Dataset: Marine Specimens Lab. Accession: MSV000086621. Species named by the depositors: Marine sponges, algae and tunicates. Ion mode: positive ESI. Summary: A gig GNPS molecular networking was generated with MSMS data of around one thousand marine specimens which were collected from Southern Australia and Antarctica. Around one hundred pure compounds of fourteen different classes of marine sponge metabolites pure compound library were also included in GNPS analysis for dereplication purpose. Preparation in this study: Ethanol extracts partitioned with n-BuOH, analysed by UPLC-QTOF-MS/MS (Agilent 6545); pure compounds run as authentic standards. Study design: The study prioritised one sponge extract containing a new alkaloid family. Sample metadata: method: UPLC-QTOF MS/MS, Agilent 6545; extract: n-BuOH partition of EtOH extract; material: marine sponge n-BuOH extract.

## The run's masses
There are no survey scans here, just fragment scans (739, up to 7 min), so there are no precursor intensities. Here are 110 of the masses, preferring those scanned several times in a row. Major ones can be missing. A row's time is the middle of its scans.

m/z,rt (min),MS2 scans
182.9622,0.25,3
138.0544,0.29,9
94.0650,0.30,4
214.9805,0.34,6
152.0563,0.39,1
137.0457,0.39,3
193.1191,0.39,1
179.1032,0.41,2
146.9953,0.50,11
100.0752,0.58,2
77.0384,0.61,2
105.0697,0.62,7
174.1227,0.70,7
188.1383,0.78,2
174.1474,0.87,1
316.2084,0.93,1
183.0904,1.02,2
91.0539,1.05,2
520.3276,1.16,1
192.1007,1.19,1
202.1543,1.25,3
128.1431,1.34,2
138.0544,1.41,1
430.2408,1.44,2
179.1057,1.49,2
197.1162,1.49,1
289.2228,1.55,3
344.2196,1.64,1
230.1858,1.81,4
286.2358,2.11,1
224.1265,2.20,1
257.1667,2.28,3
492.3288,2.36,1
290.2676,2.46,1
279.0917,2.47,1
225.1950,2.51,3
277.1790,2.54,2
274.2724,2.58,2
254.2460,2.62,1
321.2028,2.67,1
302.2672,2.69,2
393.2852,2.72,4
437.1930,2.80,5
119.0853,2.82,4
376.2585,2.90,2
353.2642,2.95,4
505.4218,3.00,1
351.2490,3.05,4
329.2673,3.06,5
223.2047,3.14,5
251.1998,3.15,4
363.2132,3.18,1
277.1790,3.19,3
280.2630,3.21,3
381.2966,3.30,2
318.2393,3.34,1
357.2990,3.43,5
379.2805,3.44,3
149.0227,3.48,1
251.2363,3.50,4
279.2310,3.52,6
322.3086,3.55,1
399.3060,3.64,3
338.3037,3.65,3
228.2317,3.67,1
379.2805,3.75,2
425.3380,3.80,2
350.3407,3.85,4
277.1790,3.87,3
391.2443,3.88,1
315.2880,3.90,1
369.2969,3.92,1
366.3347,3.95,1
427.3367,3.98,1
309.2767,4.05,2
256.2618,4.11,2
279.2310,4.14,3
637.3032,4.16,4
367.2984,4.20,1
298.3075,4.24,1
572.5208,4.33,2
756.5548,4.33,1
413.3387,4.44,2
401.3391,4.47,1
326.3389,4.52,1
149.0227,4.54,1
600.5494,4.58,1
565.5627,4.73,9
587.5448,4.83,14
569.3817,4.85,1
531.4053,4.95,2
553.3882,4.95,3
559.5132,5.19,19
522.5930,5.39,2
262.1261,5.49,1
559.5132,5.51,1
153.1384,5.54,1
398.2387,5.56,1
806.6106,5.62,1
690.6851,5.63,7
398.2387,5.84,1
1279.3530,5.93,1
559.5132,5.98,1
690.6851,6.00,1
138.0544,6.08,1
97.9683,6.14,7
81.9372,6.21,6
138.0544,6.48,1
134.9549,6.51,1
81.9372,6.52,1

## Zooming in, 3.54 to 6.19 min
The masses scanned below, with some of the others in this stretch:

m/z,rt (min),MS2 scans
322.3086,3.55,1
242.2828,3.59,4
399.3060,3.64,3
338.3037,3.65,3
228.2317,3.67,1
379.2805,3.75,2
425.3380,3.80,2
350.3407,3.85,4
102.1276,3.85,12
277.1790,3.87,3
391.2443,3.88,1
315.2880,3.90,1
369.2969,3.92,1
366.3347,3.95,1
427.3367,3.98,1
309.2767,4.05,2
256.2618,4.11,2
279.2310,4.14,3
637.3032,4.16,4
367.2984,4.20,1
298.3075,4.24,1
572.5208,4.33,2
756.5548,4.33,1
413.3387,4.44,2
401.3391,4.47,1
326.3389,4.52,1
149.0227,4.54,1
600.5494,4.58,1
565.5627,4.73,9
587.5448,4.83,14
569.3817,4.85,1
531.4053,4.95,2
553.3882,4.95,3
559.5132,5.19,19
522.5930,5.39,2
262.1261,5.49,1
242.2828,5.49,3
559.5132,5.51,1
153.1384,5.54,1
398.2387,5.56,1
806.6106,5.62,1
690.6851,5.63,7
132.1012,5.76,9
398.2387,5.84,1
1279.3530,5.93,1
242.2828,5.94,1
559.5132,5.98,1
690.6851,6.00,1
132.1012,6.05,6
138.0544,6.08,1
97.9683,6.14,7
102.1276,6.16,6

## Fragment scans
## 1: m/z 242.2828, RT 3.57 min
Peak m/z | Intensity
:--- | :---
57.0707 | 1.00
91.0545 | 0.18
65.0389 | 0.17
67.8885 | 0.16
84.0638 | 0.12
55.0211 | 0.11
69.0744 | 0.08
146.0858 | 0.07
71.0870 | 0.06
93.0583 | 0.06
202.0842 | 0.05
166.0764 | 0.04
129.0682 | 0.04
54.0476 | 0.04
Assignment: Ion formula C16H36N+; adduct and structure open. Class: Organonitrogen compounds.
Peak formulas, by exact mass:
57.0707 C4H9+ loss of C12H27N

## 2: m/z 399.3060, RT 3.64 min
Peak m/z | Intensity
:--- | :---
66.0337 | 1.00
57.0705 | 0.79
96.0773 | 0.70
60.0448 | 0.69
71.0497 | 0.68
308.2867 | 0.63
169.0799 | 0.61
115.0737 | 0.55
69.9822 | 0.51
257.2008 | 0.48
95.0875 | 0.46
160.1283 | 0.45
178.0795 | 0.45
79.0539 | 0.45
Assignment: Fragments with one fitting formula: 66.0337 C4H4N+, 60.0448 C2H6NO+, 57.0705 C4H9+. Formula: undetermined. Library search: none.

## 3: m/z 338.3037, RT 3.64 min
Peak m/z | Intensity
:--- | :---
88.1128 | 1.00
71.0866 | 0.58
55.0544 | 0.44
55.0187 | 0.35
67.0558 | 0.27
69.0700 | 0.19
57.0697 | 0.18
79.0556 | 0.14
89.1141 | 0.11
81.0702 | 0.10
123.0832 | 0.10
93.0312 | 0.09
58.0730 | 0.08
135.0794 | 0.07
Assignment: Ion C21H40NO2+, likely [M+H]+ of C21H39NO2; structure open.
Peak formulas, by exact mass:
135.0794 C9H11O+
88.1128 C5H14N+
81.0702 C6H9+
79.0556 C6H7+
71.0866 C5H11+
69.0700 C5H9+
57.0697 C4H9+
55.0544 C4H7+
55.0187 C3H3O+

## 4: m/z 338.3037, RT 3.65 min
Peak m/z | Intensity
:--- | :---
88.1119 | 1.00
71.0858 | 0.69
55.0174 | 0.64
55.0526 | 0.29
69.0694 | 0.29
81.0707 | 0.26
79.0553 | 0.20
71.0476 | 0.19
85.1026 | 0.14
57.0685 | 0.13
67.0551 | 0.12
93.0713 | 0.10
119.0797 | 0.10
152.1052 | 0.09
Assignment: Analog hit: *NCCCCC with * = one 16:1 acyl chain | [M+H]+ | delta +13.9793 | +O -H2. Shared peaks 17, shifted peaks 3. Formula C21H39NO2, [M+H]+. The scaffold is a hypothesis.
Peak formulas, by exact mass:
93.0713 C7H9+
88.1119 C5H14N+
85.1026 C6H13+
81.0707 C6H9+
79.0553 C6H7+
71.0858 C5H11+
71.0476 C4H7O+
69.0694 C5H9+
67.0551 C5H7+
57.0685 C4H9+
55.0174 C3H3O+

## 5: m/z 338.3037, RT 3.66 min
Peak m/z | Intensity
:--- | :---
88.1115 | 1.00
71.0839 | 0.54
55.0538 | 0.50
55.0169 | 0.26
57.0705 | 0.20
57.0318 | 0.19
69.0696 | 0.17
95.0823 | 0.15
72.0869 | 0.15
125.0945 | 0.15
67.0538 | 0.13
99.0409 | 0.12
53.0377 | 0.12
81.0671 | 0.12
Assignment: Ion C21H40NO2+, likely [M+H]+ of C21H39NO2; structure open.
Peak formulas, by exact mass:
125.0945 C8H13O+
88.1115 C5H14N+
71.0839 C5H11+
69.0696 C5H9+
67.0538 C5H7+
57.0705 C4H9+
55.0538 C4H7+
55.0169 C3H3O+
53.0377 C4H5+

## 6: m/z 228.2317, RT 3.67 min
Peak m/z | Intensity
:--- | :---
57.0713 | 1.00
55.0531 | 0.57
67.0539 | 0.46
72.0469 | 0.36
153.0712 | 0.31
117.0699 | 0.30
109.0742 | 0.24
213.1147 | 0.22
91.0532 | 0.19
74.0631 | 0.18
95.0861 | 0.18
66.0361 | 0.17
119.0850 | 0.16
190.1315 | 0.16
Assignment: Ion formula C14H30NO+; adduct and structure open.

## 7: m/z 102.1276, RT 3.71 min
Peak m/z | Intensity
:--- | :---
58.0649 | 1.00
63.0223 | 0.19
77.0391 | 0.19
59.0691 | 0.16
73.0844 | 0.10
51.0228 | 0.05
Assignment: Ion C6H16N+, likely [M+H]+ of C6H15N; structure open. A better scan would help confirm this.
Peak formulas, by exact mass:
58.0649 C3H8N+ loss of C3H8
Candidates for C6H15N [M+H]+, with the chance of each:
Triethylamine, CCN(CC)CC 34%
1,3-Dimethylbutylamine, CC(C)CC(C)N 9%
N,N-dimethylbutylamine, CCCCN(C)C 7%
none of these 50%

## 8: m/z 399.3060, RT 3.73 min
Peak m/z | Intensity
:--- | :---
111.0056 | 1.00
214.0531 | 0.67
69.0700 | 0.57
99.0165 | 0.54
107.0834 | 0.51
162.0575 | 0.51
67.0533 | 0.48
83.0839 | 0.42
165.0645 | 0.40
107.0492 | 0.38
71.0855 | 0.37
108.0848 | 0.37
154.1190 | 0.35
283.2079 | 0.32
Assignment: Fragments with one fitting formula: 83.0839 C6H11+, 71.0855 C5H11+, 69.0700 C5H9+. Formula: undetermined. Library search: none.

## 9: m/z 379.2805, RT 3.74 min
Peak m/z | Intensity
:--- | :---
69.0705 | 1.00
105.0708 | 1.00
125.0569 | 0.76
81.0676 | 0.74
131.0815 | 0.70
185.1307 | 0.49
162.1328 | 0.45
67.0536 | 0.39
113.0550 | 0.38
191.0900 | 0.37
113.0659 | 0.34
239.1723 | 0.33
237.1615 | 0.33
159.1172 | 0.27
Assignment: Fragments with one fitting formula: 159.1172 C12H15+, 105.0708 C8H9+, 69.0705 C5H9+. Formula: undetermined. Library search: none.

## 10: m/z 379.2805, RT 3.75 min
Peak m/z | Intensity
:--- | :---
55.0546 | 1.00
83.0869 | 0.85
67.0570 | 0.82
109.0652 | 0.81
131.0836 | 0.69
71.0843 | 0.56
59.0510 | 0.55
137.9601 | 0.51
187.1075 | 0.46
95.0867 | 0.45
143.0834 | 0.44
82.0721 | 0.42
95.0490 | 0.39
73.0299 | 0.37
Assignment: Fragments with one fitting formula: 95.0867 C7H11+, 83.0869 C6H11+, 71.0843 C5H11+, 55.0546 C4H7+. Formula: undetermined. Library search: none.

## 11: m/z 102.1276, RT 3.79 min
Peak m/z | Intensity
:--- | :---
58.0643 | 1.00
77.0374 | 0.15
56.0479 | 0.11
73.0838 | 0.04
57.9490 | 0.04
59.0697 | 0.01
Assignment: Ion C6H16N+, likely [M+H]+ of C6H15N; structure open. Class: Organonitrogen compounds.
Peak formulas, by exact mass:
58.0643 C3H8N+ loss of C3H8
Candidates for C6H15N [M+H]+, with the chance of each:
Triethylamine, CCN(CC)CC 43%
Dipropylamine, CCCNCCC 7%
N,N-dimethylbutylamine, CCCCN(C)C 7%
none of these 43%

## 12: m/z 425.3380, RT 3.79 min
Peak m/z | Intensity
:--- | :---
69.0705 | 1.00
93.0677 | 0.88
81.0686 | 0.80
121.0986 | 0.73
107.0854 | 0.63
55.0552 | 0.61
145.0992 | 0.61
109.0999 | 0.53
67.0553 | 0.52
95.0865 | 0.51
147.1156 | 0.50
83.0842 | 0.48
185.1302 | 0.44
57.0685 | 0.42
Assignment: Fragments with one fitting formula: 107.0854 C8H11+, 95.0865 C7H11+, 83.0842 C6H11+, 69.0705 C5H9+, 67.0553 C5H7+, 57.0685 C4H9+, 55.0552 C4H7+. Formula: undetermined. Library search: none.

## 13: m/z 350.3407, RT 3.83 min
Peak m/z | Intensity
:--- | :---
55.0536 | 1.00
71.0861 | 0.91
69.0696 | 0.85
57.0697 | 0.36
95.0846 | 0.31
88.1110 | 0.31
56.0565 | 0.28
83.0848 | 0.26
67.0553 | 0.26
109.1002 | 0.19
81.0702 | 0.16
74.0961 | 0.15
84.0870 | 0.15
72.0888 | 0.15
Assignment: Ion C23H44NO+, likely [M+H]+ of C23H43NO; structure open.
Peak formulas, by exact mass:
109.1002 C8H13+
95.0846 C7H11+
88.1110 C5H14N+
83.0848 C6H11+
81.0702 C6H9+
74.0961 C4H12N+
71.0861 C5H11+
69.0696 C5H9+
67.0553 C5H7+
57.0697 C4H9+
55.0536 C4H7+

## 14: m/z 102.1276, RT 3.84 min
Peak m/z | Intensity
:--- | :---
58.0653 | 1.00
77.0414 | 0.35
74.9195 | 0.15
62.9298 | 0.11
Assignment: Ion C6H16N+, likely [M+H]+ of C6H15N; structure open.
Peak formulas, by exact mass:
58.0653 C3H8N+ loss of C3H8
Candidates for C6H15N [M+H]+, with the chance of each:
Triethylamine, CCN(CC)CC 38%
1,3-Dimethylbutylamine, CC(C)CC(C)N 11%
Dipropylamine, CCCNCCC 11%
hexylamine, CCCCCCN 7%
none of these 33%

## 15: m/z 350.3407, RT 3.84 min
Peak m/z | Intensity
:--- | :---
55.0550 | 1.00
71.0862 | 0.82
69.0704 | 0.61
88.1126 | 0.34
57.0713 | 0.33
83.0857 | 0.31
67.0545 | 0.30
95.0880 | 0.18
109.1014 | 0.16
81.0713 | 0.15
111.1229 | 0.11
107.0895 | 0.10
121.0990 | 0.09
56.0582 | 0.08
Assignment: Likely amylamine-C18:2, CCCCCC=CCC=CCCCCCCCC(=O)NCCCCC or a close isomer (C23H43NO, [M+H]+).
Peak formulas, by exact mass:
109.1014 C8H13+
88.1126 C5H14N+
83.0857 C6H11+
71.0862 C5H11+
69.0704 C5H9+
67.0545 C5H7+
57.0713 C4H9+
55.0550 C4H7+
Candidates for C23H43NO [M+H]+, with the chance of each:
amylamine-C18:2, CCCCCC=CCC=CCCCCCCCC(=O)NCCCCC 33%
none of these 67%

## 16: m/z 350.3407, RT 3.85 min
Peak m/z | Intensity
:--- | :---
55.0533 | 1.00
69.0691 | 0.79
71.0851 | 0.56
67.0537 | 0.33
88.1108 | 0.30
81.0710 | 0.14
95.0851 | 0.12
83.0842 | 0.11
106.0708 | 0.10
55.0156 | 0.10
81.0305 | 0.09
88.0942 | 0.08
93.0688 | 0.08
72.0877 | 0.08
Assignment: Ion C23H44NO+, likely [M+H]+ of C23H43NO; structure open.
Peak formulas, by exact mass:
95.0851 C7H11+
93.0688 C7H9+
88.1108 C5H14N+
83.0842 C6H11+
81.0710 C6H9+
71.0851 C5H11+
69.0691 C5H9+
67.0537 C5H7+
55.0533 C4H7+

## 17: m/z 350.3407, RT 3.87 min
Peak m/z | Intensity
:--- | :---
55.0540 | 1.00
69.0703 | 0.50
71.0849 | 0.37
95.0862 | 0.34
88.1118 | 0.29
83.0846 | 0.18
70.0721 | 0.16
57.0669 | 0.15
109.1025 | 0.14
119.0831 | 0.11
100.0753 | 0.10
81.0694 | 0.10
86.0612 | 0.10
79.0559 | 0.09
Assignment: Ion C23H44NO+, likely [M+H]+ of C23H43NO; structure open.
Peak formulas, by exact mass:
109.1025 C8H13+
100.0753 C5H10NO+
95.0862 C7H11+
88.1118 C5H14N+
86.0612 C4H8NO+
83.0846 C6H11+
81.0694 C6H9+
71.0849 C5H11+
69.0703 C5H9+
55.0540 C4H7+

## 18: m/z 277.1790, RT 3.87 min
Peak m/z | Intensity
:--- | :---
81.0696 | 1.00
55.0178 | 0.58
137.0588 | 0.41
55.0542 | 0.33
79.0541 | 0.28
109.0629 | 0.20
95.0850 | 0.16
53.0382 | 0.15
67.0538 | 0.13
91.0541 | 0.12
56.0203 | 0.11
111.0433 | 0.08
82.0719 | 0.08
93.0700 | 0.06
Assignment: Ion formula C17H25O3+; adduct and structure open.
Peak formulas, by exact mass:
137.0588 C8H9O2+ loss of C9H16O
111.0433 C6H7O2+ loss of C11H18O
95.0850 C7H11+ loss of C10H14O3
93.0700 C7H9+ loss of C10H16O3
91.0541 C7H7+ loss of C10H18O3
81.0696 C6H9+ loss of C11H16O3
79.0541 C6H7+ loss of C11H18O3
67.0538 C5H7+
55.0542 C4H7+
55.0178 C3H3O+
53.0382 C4H5+

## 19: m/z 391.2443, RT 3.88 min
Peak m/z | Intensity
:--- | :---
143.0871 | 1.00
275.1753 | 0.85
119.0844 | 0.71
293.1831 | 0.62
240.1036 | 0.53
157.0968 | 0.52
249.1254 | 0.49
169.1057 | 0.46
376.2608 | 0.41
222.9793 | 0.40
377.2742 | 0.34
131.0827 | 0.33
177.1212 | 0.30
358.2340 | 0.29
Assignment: Formula: undetermined. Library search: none.

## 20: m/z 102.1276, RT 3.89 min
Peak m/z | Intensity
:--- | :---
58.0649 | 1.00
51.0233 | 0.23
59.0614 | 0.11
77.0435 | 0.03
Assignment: [M+H]+ of C6H15N, probably Triethylamine, CCN(CC)CC.
Peak formulas, by exact mass:
58.0649 C3H8N+ loss of C3H8
Candidates for C6H15N [M+H]+, with the chance of each:
Triethylamine, CCN(CC)CC 76%
none of these 24%

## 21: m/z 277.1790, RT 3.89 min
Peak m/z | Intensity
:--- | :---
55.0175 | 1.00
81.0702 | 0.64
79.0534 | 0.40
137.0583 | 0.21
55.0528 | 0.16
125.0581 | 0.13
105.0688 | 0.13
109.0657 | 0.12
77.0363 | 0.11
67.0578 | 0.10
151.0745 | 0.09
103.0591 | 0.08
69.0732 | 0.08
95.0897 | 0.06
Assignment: Ion formula C17H25O3+; adduct and structure open.
Peak formulas, by exact mass:
151.0745 C9H11O2+ loss of C8H14O
137.0583 C8H9O2+ loss of C9H16O
125.0581 C7H9O2+ loss of C10H16O
109.0657 C7H9O+ loss of C10H16O2
105.0688 C8H9+ loss of C9H16O3
81.0702 C6H9+ loss of C11H16O3
79.0534 C6H7+ loss of C11H18O3
55.0528 C4H7+
55.0175 C3H3O+

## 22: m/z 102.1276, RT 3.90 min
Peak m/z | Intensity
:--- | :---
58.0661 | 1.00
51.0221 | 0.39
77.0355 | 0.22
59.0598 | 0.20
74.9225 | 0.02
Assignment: Ion C6H16N+, likely [M+H]+ of C6H15N; structure open.
Peak formulas, by exact mass:
58.0661 C3H8N+ loss of C3H8
Candidates for C6H15N [M+H]+, with the chance of each:
Triethylamine, CCN(CC)CC 38%
1,3-Dimethylbutylamine, CC(C)CC(C)N 11%
N,N-dimethylbutylamine, CCCCN(C)C 8%
none of these 43%

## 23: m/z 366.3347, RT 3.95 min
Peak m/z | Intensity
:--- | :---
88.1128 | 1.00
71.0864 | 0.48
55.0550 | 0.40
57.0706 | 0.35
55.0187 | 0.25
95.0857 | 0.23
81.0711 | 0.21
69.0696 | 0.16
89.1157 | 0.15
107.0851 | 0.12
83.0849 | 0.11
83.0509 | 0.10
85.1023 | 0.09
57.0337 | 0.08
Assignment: Ion C23H44NO2+, likely [M+H]+ of C23H43NO2; structure open.
Peak formulas, by exact mass:
107.0851 C8H11+
95.0857 C7H11+
88.1128 C5H14N+
85.1023 C6H13+
83.0849 C6H11+
81.0711 C6H9+
71.0864 C5H11+
69.0696 C5H9+
57.0706 C4H9+
57.0337 C3H5O+
55.0550 C4H7+
55.0187 C3H3O+
Candidates for C23H43NO2 [M+H]+, with the chance of each:
N-pentyl-11-[(2S,3R)-3-pentyloxiran-2-yl]undec-9-enamide, CCCCCNC(=O)CCCCCCCC=CCC1OC1CCCCC 23%
none of these 77%

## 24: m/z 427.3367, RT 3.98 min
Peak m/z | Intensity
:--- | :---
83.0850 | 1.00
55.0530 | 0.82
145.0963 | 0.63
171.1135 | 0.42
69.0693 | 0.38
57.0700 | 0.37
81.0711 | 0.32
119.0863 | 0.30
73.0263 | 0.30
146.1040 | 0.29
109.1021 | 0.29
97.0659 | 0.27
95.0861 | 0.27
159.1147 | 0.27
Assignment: Fragments with one fitting formula: 119.0863 C9H11+, 109.1021 C8H13+, 97.0659 C6H9O+, 95.0861 C7H11+, 83.0850 C6H11+, 81.0711 C6H9+, 69.0693 C5H9+, 57.0700 C4H9+, 55.0530 C4H7+. Formula: undetermined. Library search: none.

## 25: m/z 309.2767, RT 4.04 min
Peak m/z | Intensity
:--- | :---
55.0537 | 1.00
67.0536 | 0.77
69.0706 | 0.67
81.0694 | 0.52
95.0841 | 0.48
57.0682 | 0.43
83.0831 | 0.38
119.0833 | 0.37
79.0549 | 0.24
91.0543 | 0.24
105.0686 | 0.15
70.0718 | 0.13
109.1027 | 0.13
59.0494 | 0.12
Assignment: Ion formula C20H37O2+; adduct and structure open. A better scan would help confirm this.
Peak formulas, by exact mass:
105.0686 C8H9+
95.0841 C7H11+
91.0543 C7H7+
81.0694 C6H9+
79.0549 C6H7+
69.0706 C5H9+
67.0536 C5H7+
59.0494 C3H7O+
55.0537 C4H7+

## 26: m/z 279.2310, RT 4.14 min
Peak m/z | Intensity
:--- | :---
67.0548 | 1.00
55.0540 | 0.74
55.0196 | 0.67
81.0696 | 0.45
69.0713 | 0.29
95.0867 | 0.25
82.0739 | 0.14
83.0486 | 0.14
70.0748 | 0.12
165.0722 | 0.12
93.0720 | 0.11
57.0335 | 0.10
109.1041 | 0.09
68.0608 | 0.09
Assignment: Ion formula C18H31O2+; adduct and structure open.
Peak formulas, by exact mass:
95.0867 C7H11+ loss of C11H20O2
83.0486 C5H7O+ loss of C13H24O
81.0696 C6H9+ loss of C12H22O2
69.0713 C5H9+
67.0548 C5H7+
57.0335 C3H5O+
55.0540 C4H7+

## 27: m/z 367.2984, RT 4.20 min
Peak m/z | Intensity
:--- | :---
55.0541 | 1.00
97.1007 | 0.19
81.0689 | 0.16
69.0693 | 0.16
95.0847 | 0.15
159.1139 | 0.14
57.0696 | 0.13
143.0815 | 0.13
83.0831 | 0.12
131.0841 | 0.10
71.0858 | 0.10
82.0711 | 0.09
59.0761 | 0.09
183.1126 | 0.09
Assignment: Best ion formula, uncertain: C26H39O+. This ion alone may not settle the call.
Peak formulas, by exact mass:
131.0841 C10H11+
97.1007 C7H13+
95.0847 C7H11+
81.0689 C6H9+
71.0858 C5H11+
69.0693 C5H9+
57.0696 C4H9+
55.0541 C4H7+

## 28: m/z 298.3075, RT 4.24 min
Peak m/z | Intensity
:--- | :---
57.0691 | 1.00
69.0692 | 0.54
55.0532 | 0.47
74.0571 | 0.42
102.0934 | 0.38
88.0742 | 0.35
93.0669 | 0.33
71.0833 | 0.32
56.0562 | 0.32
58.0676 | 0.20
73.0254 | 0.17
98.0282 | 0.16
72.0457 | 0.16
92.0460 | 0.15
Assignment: Ion C19H40NO+, likely [M+H]+ of C19H39NO; structure open.

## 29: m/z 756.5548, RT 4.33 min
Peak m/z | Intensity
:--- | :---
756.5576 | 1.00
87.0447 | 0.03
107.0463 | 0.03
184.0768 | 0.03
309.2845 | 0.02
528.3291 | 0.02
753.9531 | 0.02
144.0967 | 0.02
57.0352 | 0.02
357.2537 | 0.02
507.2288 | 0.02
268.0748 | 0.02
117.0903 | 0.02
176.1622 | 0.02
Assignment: Fragments with one fitting formula: 87.0447 C4H7O2+. Formula: undetermined. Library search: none.

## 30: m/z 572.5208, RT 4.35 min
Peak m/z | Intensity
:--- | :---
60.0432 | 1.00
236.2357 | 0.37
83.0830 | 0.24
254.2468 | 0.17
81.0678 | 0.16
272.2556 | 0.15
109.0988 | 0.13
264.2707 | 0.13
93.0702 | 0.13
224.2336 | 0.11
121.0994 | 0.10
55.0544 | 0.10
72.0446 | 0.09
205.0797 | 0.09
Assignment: Best ion formula, uncertain: C34H70NO5+.
Peak formulas, by exact mass:
272.2556 C16H34NO2+
264.2707 C18H34N+
254.2468 C16H32NO+
236.2357 C16H30N+
93.0702 C7H9+
72.0446 C3H6NO+
60.0432 C2H6NO+
55.0544 C4H7+

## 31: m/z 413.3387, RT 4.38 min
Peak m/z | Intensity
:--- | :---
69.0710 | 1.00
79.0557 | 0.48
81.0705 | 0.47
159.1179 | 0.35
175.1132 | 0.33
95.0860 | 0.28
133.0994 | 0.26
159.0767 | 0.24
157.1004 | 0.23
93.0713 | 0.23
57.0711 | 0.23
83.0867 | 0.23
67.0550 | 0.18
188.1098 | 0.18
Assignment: Best ion formula, uncertain: C28H45O2+.
Peak formulas, by exact mass:
175.1132 C12H15O+
159.1179 C12H15+
157.1004 C12H13+
95.0860 C7H11+
83.0867 C6H11+
81.0705 C6H9+
69.0710 C5H9+
67.0550 C5H7+
57.0711 C4H9+
Candidates for C28H44O2 [M+H]+, with the chance of each:
1alpha-hydroxyvitamin D2, C=C1C(=CC=C2CCCC3(C)C2CCC3C(C)C=CC(C)C(C)C)CC(O)CC1O 48%
zymosterol intermediate 1b, CC(C)=CCCC(C)C1CCC2C3=C(CCC21C)C1(C)CCC(O)C(C=O)C1CC3 9%
3beta-hydroxyergosta-8,24(28)-dien-7-one, C=C(CCC(C)C1CCC2C3=C(CCC21C)C1(C)CCC(O)CC1CC3=O)C(C)C 4%
none of these 39%

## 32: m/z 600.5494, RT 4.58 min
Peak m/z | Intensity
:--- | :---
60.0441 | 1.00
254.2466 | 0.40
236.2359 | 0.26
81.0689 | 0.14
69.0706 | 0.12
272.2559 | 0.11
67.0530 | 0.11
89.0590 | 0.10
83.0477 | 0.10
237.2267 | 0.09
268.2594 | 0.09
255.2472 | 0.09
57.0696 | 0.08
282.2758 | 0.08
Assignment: Fragments with one fitting formula: 89.0590 C4H9O2+, 69.0706 C5H9+, 60.0441 C2H6NO+, 57.0696 C4H9+. Candidate ion formulas, none certain: C36H74NO5+, score 0.25. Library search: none.

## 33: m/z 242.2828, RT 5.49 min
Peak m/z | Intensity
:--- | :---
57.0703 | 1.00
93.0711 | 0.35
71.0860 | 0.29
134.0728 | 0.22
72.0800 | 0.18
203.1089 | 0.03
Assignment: Ion formula C16H36N+; adduct and structure open.
Peak formulas, by exact mass:
72.0800 C4H10N+ loss of C12H26
71.0860 C5H11+ loss of C11H25N
57.0703 C4H9+ loss of C12H27N

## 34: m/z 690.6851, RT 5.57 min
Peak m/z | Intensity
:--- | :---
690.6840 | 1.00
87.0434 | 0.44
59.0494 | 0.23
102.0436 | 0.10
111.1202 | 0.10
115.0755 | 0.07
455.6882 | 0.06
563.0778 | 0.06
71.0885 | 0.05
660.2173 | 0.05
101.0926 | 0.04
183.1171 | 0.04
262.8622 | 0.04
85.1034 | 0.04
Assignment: Fragments with one fitting formula: 87.0434 C4H7O2+, 59.0494 C3H7O+. Formula: undetermined. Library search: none.

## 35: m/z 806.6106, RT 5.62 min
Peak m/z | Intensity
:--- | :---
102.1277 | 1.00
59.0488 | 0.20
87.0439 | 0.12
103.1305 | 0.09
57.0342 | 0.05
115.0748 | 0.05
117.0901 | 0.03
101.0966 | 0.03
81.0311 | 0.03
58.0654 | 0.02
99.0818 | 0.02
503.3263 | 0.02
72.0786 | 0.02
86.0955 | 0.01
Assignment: Fragments with one fitting formula: 102.1277 C6H16N+, 87.0439 C4H7O2+, 59.0488 C3H7O+, 57.0342 C3H5O+. Formula: undetermined. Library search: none.

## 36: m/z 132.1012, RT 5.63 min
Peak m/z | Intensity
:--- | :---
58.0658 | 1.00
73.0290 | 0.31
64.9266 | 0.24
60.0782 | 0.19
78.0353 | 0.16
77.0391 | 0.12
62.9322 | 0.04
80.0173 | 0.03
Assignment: Ion formula C6H14NO2+; adduct and structure open.
Peak formulas, by exact mass:
73.0290 C3H5O2+ loss of C3H9N
58.0658 C3H8N+ loss of C3H6O2
Candidates, with the chance of each:
Beta-alanine betaine, C[N+](C)(C)CCC(=O)[O-] as [M]+ 26%
Alanine betaine, CC(C(=O)[O-])[N+](C)(C)C as [M+H]+ 6%
(3-hydroxy-2-oxopropyl)-trimethylazanium, C[N+](C)(C)CC(=O)CO as [M]+ 6%
(2-methoxy-2-oxoethyl)-trimethylazanium, COC(=O)C[N+](C)(C)C as [M]+ 4%
none of these 58%

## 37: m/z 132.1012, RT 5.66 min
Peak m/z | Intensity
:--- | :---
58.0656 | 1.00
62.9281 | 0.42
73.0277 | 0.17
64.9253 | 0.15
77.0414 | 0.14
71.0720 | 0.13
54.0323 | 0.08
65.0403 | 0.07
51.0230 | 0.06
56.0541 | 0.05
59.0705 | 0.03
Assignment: Ion formula C6H14NO2+; adduct and structure open.
Peak formulas, by exact mass:
73.0277 C3H5O2+ loss of C3H9N
58.0656 C3H8N+ loss of C3H6O2
54.0323 C3H4N+
51.0230 C4H3+
Candidates, with the chance of each:
Beta-alanine betaine, C[N+](C)(C)CCC(=O)[O-] as [M]+ 26%
Alanine betaine, CC(C(=O)[O-])[N+](C)(C)C as [M+H]+ 6%
(3-hydroxy-2-oxopropyl)-trimethylazanium, C[N+](C)(C)CC(=O)CO as [M]+ 6%
(2-methoxy-2-oxoethyl)-trimethylazanium, COC(=O)C[N+](C)(C)C as [M]+ 4%
none of these 58%

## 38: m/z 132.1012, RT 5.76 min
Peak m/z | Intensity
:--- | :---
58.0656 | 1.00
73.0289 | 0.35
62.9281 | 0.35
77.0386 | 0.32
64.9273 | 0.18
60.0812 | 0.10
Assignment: Ion formula C6H14NO2+; adduct and structure open.
Peak formulas, by exact mass:
73.0289 C3H5O2+ loss of C3H9N
60.0812 C3H10N+ loss of C3H4O2
58.0656 C3H8N+ loss of C3H6O2
Candidates, with the chance of each:
Beta-alanine betaine, C[N+](C)(C)CCC(=O)[O-] as [M]+ 26%
Alanine betaine, CC(C(=O)[O-])[N+](C)(C)C as [M+H]+ 6%
(3-hydroxy-2-oxopropyl)-trimethylazanium, C[N+](C)(C)CC(=O)CO as [M]+ 6%
(2-methoxy-2-oxoethyl)-trimethylazanium, COC(=O)C[N+](C)(C)C as [M]+ 4%
none of these 58%

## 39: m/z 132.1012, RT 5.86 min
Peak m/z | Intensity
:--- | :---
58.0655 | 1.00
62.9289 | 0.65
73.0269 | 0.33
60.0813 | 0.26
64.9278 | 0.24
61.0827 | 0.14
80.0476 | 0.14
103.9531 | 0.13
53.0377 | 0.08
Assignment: Ion formula C6H14NO2+; adduct and structure open.
Peak formulas, by exact mass:
73.0269 C3H5O2+ loss of C3H9N
60.0813 C3H10N+ loss of C3H4O2
58.0655 C3H8N+ loss of C3H6O2
53.0377 C4H5+
Candidates, with the chance of each:
Beta-alanine betaine, C[N+](C)(C)CCC(=O)[O-] as [M]+ 26%
Alanine betaine, CC(C(=O)[O-])[N+](C)(C)C as [M+H]+ 6%
(3-hydroxy-2-oxopropyl)-trimethylazanium, C[N+](C)(C)CC(=O)CO as [M]+ 6%
(2-methoxy-2-oxoethyl)-trimethylazanium, COC(=O)C[N+](C)(C)C as [M]+ 4%
none of these 58%

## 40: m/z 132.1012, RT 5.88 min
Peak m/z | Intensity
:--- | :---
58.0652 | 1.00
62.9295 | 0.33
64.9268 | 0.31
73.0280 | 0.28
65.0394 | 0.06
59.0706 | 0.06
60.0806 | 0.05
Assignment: Ion formula C6H14NO2+; adduct and structure open.
Peak formulas, by exact mass:
73.0280 C3H5O2+ loss of C3H9N
65.0394 C5H5+
60.0806 C3H10N+ loss of C3H4O2
58.0652 C3H8N+ loss of C3H6O2
Candidates, with the chance of each:
Beta-alanine betaine, C[N+](C)(C)CCC(=O)[O-] as [M]+ 26%
Alanine betaine, CC(C(=O)[O-])[N+](C)(C)C as [M+H]+ 6%
(3-hydroxy-2-oxopropyl)-trimethylazanium, C[N+](C)(C)CC(=O)CO as [M]+ 6%
(2-methoxy-2-oxoethyl)-trimethylazanium, COC(=O)C[N+](C)(C)C as [M]+ 4%
none of these 58%

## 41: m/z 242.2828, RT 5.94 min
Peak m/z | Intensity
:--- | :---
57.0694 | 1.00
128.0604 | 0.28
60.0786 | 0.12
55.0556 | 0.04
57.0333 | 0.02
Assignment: Ion formula C16H36N+; adduct and structure open.
Peak formulas, by exact mass:
57.0694 C4H9+ loss of C12H27N

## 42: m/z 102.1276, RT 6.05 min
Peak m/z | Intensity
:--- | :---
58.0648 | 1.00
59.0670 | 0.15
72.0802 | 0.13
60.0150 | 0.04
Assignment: Ion C6H16N+, likely [M+H]+ of C6H15N; structure open. Class: Organonitrogen compounds.
Peak formulas, by exact mass:
72.0802 C4H10N+ loss of C2H6
58.0648 C3H8N+ loss of C3H8
Candidates for C6H15N [M+H]+, with the chance of each:
Triethylamine, CCN(CC)CC 35%
hexylamine, CCCCCCN 6%
1,3-Dimethylbutylamine, CC(C)CC(C)N 4%
none of these 55%

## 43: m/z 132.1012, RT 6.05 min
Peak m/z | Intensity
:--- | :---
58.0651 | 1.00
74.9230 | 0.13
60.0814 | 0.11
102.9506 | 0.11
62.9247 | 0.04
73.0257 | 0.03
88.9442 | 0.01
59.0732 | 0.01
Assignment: Ion formula C6H14NO2+; adduct and structure open.
Peak formulas, by exact mass:
60.0814 C3H10N+ loss of C3H4O2
58.0651 C3H8N+ loss of C3H6O2
Candidates, with the chance of each:
Alanine betaine, CC(C(=O)[O-])[N+](C)(C)C as [M+H]+ 14%
(2-methoxy-2-oxoethyl)-trimethylazanium, COC(=O)C[N+](C)(C)C as [M]+ 6%
Beta-alanine betaine, C[N+](C)(C)CCC(=O)[O-] as [M+H]+ 5%
(3-hydroxy-2-oxopropyl)-trimethylazanium, C[N+](C)(C)CC(=O)CO as [M]+ 3%
none of these 72%

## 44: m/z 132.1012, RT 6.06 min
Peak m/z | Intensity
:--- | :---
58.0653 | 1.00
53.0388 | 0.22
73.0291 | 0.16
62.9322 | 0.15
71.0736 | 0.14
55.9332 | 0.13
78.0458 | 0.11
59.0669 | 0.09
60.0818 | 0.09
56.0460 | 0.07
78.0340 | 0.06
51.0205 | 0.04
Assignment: Ion formula C6H14NO2+; adduct and structure open.
Peak formulas, by exact mass:
73.0291 C3H5O2+ loss of C3H9N
60.0818 C3H10N+ loss of C3H4O2
58.0653 C3H8N+ loss of C3H6O2
53.0388 C4H5+
Candidates, with the chance of each:
Alanine betaine, CC(C(=O)[O-])[N+](C)(C)C as [M+H]+ 14%
(2-methoxy-2-oxoethyl)-trimethylazanium, COC(=O)C[N+](C)(C)C as [M]+ 6%
Beta-alanine betaine, C[N+](C)(C)CCC(=O)[O-] as [M+H]+ 5%
(3-hydroxy-2-oxopropyl)-trimethylazanium, C[N+](C)(C)CC(=O)CO as [M]+ 3%
none of these 72%

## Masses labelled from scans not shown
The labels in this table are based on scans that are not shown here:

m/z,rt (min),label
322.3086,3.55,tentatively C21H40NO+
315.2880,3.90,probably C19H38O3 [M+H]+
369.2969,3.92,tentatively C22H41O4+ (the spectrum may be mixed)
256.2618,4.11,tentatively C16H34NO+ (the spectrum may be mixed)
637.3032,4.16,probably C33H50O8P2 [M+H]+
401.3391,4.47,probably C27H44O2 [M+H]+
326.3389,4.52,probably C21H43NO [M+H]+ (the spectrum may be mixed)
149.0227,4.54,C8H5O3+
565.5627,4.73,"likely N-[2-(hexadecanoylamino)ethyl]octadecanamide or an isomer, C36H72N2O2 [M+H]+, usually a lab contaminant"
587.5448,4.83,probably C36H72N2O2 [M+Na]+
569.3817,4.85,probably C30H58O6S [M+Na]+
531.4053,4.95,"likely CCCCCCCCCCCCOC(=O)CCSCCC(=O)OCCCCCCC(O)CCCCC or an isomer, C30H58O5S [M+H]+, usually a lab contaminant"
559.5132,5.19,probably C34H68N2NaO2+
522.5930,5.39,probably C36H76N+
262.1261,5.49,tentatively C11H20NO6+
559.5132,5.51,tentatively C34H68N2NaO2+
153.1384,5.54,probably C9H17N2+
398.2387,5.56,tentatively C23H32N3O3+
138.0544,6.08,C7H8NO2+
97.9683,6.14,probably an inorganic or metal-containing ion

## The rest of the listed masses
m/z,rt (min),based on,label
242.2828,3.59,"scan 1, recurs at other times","C16H36N+ (perhaps background, or a peak's tail)"
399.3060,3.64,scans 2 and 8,no label
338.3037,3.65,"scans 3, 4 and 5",probably C21H39NO2 [M+H]+
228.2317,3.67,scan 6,probably C14H30NO+
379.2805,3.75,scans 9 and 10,no label
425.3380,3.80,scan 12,no label
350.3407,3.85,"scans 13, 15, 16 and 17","likely amylamine-C18:2 or an isomer, C23H43NO [M+H]+"
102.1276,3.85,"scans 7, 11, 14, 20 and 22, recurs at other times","likely Triethylamine, C6H15N [M+H]+, usually a lab contaminant (perhaps background, or a peak's tail)"
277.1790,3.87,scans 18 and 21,C17H25O3+
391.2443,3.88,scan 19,no label
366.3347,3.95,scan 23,probably C23H43NO2 [M+H]+
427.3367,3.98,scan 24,no label
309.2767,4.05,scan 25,probably C20H37O2+
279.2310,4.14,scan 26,C18H31O2+
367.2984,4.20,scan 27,tentatively C26H39O+
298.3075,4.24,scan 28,probably C19H39NO [M+H]+
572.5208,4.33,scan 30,tentatively C34H70NO5+
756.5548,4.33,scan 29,no label
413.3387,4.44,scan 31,tentatively C28H45O2+
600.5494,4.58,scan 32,no label
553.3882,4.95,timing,"probably [M+Na]+ of the molecule that gives 531.4053 (likely CCCCCCCCCCCCOC(=O)CCSCCC(=O)OCCCCCCC(O)CCCCC or an isomer), usually a lab contaminant"
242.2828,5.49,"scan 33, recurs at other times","C16H36N+ (perhaps background, or a peak's tail)"
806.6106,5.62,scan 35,no label
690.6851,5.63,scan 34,no label
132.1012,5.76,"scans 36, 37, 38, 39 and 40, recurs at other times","C6H14NO2+ (perhaps background, or a peak's tail)"
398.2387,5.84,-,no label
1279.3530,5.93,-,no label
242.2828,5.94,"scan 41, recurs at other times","C16H36N+ (perhaps background, or a peak's tail)"
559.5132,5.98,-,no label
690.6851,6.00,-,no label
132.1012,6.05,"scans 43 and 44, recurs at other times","C6H14NO2+ (perhaps background, or a peak's tail)"
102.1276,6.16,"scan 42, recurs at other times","probably C6H15N [M+H]+ (perhaps background, or a peak's tail)"

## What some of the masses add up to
- At 4.95 min, 2 masses probably come from one molecule, likely CCCCCCCCCCCCOC(=O)CCSCCC(=O)OCCCCCCC(O)CCCCC or an isomer (C30H58O5S), usually a lab contaminant: 531.4053 [M+H]+ and 553.3882 [M+Na]+.